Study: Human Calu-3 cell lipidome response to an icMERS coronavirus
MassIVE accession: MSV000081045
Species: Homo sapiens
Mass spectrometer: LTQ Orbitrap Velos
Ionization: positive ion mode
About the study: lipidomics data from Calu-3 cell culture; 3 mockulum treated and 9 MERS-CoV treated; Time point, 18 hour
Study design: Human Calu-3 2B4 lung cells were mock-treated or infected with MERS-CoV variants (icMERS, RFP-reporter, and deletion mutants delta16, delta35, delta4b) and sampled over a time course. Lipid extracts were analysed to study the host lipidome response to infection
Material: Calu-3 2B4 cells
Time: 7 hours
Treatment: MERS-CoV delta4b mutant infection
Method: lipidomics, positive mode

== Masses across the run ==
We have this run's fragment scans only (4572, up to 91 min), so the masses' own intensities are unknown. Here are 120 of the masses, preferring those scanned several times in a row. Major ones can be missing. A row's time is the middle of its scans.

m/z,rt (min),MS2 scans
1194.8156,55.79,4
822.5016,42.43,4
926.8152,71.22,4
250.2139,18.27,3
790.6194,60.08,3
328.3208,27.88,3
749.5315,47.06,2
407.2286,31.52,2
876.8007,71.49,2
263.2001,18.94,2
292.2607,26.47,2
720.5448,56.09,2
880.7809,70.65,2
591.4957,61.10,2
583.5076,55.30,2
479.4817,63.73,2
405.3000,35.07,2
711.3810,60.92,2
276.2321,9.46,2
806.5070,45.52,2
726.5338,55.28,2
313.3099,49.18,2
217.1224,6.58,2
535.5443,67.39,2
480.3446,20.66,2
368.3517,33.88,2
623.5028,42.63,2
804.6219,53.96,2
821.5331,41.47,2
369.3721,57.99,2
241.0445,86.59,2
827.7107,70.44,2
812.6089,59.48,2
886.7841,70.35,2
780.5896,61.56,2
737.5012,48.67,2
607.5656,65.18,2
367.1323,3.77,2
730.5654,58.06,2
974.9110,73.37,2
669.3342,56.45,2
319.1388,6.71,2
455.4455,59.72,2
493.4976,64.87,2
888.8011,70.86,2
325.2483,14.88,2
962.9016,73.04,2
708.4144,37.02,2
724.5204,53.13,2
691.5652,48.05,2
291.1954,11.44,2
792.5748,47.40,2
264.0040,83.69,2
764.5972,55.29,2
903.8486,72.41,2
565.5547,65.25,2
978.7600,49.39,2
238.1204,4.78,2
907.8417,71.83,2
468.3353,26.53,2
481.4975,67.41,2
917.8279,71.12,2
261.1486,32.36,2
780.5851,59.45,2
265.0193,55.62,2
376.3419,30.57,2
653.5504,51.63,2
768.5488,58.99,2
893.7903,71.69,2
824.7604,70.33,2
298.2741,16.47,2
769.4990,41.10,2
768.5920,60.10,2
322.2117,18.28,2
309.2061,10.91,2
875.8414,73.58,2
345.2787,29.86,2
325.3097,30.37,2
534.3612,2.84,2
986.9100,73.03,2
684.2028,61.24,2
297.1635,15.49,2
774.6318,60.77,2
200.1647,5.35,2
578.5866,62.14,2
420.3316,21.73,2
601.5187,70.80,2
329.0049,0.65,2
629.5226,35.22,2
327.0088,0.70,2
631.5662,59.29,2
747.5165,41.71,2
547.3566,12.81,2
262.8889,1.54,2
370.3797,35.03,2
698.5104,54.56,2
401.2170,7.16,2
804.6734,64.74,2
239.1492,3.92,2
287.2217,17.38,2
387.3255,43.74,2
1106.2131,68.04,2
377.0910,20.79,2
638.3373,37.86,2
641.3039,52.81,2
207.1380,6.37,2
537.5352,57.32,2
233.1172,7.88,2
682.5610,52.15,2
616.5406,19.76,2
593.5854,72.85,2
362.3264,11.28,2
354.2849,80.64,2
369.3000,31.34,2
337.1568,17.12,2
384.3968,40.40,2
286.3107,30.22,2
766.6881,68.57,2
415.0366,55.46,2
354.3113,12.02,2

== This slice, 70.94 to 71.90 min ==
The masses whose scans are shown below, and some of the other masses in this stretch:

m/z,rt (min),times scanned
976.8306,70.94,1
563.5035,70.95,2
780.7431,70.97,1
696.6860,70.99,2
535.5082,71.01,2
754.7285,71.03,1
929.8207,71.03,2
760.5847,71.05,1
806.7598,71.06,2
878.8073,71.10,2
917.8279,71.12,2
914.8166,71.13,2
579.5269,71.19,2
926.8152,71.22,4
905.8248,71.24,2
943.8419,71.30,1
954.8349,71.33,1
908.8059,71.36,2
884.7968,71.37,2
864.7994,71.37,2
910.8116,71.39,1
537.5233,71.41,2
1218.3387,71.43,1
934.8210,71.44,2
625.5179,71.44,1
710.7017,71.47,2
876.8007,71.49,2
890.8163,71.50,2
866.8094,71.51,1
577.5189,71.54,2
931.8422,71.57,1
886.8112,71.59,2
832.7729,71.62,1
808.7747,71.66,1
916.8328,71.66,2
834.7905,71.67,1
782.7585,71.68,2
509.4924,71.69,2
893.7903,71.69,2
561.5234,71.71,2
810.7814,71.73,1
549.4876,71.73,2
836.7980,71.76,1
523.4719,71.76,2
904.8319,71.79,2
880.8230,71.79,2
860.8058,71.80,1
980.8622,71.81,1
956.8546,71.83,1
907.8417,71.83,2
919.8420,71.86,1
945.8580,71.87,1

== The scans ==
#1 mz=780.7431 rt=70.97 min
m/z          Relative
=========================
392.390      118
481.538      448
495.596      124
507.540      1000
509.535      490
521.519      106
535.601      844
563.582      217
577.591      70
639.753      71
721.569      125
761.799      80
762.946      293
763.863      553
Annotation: Best ion formula, uncertain: C49H98NO5+.

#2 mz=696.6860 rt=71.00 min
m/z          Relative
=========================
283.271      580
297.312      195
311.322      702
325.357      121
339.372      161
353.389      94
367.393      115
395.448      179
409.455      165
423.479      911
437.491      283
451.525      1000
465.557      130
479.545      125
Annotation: Best ion formula, uncertain: C44H90NO4+.

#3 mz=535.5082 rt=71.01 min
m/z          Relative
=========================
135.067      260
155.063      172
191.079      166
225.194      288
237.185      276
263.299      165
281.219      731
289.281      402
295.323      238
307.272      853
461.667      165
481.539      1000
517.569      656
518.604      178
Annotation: Small ions: 135.067 C6H7N4+.

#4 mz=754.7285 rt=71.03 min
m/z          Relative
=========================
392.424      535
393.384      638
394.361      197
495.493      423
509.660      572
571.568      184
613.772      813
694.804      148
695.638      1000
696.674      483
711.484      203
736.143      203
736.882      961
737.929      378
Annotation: Best ion formula, uncertain: C47H96NO5+. This scan alone may not settle the call.

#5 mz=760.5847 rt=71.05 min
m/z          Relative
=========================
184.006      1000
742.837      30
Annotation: Ion formula C42H83NO8P+; adduct and structure open. This scan alone may not settle the call.

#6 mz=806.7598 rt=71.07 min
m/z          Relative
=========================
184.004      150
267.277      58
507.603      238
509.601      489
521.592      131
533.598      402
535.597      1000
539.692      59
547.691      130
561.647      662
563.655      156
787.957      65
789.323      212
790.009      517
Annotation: Best ion formula, uncertain: C51H100NO5+.

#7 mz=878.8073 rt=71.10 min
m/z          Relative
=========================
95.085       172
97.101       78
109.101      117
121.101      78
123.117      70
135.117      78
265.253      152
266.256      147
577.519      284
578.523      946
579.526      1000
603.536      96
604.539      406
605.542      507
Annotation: Small ions: 135.117 C10H15+, 123.117 C9H15+, 121.101 C9H13+, 109.101 C8H13+, 97.101 C7H13+, 95.085 C7H11+.

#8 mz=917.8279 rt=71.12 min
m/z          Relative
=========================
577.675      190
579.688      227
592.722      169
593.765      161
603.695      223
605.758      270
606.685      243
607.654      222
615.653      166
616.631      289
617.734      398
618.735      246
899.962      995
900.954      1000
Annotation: Best ion formula, uncertain: C57H109N2O6+. This scan alone may not settle the call.

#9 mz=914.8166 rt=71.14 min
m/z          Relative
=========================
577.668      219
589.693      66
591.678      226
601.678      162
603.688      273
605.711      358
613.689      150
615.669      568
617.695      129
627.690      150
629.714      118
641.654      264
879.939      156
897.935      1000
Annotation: Best ion formula, uncertain: C58H108NO6+.

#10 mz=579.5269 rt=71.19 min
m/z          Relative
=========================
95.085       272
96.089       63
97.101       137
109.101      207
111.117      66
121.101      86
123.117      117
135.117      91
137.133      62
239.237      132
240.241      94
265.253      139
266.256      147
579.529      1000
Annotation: Small ions: 137.133 C10H17+, 135.117 C10H15+, 123.117 C9H15+, 121.101 C9H13+, 111.117 C8H15+, 109.101 C8H13+, 97.101 C7H13+, 95.085 C7H11+.

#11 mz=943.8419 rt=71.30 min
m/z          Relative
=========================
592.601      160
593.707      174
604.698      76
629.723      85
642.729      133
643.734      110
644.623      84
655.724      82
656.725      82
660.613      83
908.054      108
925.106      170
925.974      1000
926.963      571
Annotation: Best ion formula, uncertain: C59H111N2O6+. Another ion of the same compound would help confirm this. Much of the strong signal is not assigned to this ion.

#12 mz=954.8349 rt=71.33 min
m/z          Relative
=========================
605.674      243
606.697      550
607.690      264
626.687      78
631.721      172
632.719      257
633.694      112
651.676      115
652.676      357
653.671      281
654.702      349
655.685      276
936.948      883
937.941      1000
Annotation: Best ion formula, uncertain: C61H110NO6+. What was isolated is the M+2 isotope of that ion.

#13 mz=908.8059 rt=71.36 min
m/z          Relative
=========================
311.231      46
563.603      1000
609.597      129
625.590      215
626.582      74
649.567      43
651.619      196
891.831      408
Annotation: Best ion formula, uncertain: C59H106NO5+.

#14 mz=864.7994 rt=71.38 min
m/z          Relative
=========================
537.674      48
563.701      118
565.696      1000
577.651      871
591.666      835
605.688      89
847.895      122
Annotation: Best ion formula, uncertain: C54H106NO6+. Confidence 0.54.

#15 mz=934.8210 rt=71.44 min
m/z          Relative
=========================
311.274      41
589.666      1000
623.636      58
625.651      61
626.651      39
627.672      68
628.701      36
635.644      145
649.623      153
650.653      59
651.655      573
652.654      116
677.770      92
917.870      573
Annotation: Best ion formula, uncertain: C61H108NO5+. This scan alone may not settle the call. Confidence 0.78.
Fragment ions: 652.654 C46H84O+•; 625.651 C41H85O3+; 589.666 C42H85+; 311.274 C23H35+

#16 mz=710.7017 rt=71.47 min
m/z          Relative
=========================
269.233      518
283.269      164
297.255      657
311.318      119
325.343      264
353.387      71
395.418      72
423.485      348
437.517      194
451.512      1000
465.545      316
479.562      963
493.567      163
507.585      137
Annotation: Best ion formula, uncertain: C45H92NO4+.

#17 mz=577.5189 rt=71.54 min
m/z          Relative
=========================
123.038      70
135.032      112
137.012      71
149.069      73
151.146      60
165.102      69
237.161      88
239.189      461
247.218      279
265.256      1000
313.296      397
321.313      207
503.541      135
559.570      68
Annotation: Best ion formula, uncertain: C37H69O4+. This scan alone may not settle the call.

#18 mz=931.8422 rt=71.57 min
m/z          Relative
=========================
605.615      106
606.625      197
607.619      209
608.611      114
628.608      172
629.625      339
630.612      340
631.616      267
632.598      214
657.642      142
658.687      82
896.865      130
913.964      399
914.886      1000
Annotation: Best ion formula, uncertain: C58H111N2O6+. Another ion of the same compound would help confirm this.

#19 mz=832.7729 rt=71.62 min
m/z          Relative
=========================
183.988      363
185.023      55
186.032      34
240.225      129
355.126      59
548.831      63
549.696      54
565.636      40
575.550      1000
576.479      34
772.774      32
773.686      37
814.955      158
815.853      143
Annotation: Best ion formula, uncertain: C53H102NO5+. This scan alone may not settle the call.

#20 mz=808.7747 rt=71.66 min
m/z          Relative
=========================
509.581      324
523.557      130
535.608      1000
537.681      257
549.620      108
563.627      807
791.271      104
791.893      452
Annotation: Best ion formula, uncertain: C51H102NO5+. Much of the strong signal is not assigned to this ion.

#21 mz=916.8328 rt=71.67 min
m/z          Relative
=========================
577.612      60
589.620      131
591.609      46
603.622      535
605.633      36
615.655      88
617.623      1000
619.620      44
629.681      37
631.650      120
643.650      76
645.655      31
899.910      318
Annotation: Best ion formula, uncertain: C58H110NO6+.

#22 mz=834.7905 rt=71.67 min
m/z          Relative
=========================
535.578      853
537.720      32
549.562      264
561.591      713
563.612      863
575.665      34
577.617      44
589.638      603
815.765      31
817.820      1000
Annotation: Best ion formula, uncertain: C53H104NO5+.

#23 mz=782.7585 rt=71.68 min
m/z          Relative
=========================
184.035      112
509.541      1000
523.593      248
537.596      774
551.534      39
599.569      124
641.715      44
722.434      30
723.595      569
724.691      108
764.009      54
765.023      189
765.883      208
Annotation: Best ion formula, uncertain: C49H100NO5+. This scan alone may not settle the call.

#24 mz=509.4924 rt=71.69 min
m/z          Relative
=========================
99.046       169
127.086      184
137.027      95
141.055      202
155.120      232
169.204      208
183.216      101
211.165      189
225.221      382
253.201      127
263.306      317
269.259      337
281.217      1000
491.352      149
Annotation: Best ion formula, uncertain: C33H65O3+. This scan alone may not settle the call. Much of the strong signal is not assigned to this ion.

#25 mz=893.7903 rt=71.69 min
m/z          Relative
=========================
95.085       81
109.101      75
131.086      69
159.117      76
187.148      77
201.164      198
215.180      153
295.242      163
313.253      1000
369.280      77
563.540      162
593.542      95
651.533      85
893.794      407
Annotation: Small ions: 159.117 C12H15+, 131.086 C10H11+, 109.101 C8H13+, 95.085 C7H11+.

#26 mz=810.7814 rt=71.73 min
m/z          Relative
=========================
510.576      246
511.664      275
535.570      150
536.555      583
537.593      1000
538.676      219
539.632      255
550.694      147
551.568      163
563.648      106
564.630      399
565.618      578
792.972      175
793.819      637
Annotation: Best ion formula, uncertain: C51H102NO5+. What was isolated is the M+2 isotope of that ion.

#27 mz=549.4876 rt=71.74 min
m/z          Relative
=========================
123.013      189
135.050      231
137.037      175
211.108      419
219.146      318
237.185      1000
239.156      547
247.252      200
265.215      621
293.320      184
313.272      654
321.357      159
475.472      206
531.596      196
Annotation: Best ion formula, uncertain: C35H65O4+.

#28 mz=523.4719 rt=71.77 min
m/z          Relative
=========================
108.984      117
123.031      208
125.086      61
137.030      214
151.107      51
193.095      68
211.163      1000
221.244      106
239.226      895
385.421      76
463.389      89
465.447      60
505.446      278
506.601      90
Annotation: Ion formula C33H63O4+; adduct and structure open. This scan alone may not settle the call.

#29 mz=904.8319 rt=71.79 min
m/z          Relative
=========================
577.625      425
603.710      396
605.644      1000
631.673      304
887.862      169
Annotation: Ion formula C57H110NO6+; adduct and structure open. This scan alone may not settle the call.

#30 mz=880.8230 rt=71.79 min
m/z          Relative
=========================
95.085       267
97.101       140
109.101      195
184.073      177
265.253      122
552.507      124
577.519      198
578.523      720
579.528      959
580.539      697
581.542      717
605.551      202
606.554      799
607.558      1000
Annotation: Best ion formula, uncertain: C55H108NO6+. What was isolated is the M+2 isotope of that ion.

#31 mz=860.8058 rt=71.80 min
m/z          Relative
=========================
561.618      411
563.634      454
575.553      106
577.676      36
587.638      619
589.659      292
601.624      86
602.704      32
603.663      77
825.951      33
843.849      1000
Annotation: Best ion formula, uncertain: C55H106NO5+. This scan alone may not settle the call.

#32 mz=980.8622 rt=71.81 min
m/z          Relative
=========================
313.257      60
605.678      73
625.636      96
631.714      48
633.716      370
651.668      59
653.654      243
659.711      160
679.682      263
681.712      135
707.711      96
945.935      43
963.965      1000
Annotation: Best ion formula, uncertain: C63H114NO6+.

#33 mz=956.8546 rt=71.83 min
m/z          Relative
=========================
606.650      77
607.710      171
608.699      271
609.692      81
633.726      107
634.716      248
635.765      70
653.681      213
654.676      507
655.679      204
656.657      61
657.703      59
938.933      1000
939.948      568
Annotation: Best ion formula, uncertain: C61H112NO6+. What was isolated is the M+2 isotope of that ion.

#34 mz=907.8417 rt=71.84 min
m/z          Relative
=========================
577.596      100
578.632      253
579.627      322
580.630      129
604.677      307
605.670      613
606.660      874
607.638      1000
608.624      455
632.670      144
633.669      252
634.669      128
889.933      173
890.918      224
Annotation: Best ion formula, uncertain: C56H111N2O6+. Another ion of the same compound would help confirm this. Confidence 0.64.
Fragment ions: 632.670 C43H86NO+; 607.638 C41H83O2+; 605.670 C41H85N2+; 604.677 C42H86N+

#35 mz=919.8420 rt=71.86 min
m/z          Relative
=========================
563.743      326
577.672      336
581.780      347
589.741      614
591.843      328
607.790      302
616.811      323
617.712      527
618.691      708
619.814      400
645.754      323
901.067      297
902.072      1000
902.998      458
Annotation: Best ion formula, uncertain: C57H111N2O6+. Another ion of the same compound would help confirm this.

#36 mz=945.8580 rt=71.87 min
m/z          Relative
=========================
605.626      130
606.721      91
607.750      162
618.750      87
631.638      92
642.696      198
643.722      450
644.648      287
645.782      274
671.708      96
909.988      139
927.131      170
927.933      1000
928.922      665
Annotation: Best ion formula, uncertain: C59H113N2O6+. Another ion of the same compound would help confirm this.

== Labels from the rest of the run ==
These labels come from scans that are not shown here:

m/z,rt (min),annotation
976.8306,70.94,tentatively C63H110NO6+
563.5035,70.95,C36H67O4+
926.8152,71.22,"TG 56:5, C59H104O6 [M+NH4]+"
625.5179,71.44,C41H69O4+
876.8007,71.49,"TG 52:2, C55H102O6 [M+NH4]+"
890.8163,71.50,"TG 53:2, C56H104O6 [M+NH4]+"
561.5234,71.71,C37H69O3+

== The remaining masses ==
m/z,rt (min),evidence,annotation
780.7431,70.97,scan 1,tentatively C49H98NO5+
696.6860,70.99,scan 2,tentatively C44H90NO4+
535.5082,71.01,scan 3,no label
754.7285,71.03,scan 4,tentatively C47H96NO5+
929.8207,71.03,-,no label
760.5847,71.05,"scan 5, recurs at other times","probably C42H83NO8P+ (perhaps background, or a peak's tail)"
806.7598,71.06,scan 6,tentatively C51H100NO5+
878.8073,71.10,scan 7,no label
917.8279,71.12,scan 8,tentatively C57H109N2O6+
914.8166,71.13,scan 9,tentatively C58H108NO6+
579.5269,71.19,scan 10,no label
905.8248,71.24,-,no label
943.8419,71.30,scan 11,tentatively C59H111N2O6+ (the spectrum may be mixed)
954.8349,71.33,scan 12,perhaps an isotope peak of C61H110NO6+
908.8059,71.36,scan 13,tentatively C59H106NO5+
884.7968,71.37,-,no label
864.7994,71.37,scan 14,tentatively C54H106NO6+
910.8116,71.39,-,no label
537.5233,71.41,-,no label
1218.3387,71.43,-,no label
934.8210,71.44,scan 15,tentatively C61H108NO5+
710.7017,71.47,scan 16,tentatively C45H92NO4+
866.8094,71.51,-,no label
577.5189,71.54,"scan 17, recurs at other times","tentatively C37H69O4+ (perhaps background, or a peak's tail)"
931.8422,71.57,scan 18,tentatively C58H111N2O6+
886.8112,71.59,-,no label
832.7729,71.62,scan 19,tentatively C53H102NO5+
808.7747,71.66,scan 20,tentatively C51H102NO5+ (the spectrum may be mixed)
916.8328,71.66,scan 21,tentatively C58H110NO6+
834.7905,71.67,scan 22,tentatively C53H104NO5+
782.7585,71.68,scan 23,tentatively C49H100NO5+
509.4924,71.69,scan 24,tentatively C33H65O3+ (the spectrum may be mixed)
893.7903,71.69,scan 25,no label
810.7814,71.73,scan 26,perhaps an isotope peak of C51H102NO5+
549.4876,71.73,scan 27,tentatively C35H65O4+
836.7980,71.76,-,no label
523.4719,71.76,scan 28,probably C33H63O4+
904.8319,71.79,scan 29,probably C57H110NO6+
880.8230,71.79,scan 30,perhaps an isotope peak of C55H108NO6+
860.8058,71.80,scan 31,tentatively C55H106NO5+
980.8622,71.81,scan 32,tentatively C63H114NO6+
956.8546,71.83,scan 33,perhaps an isotope peak of C61H112NO6+
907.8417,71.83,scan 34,tentatively C56H111N2O6+
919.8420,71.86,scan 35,tentatively C57H111N2O6+
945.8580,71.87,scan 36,tentatively C59H113N2O6+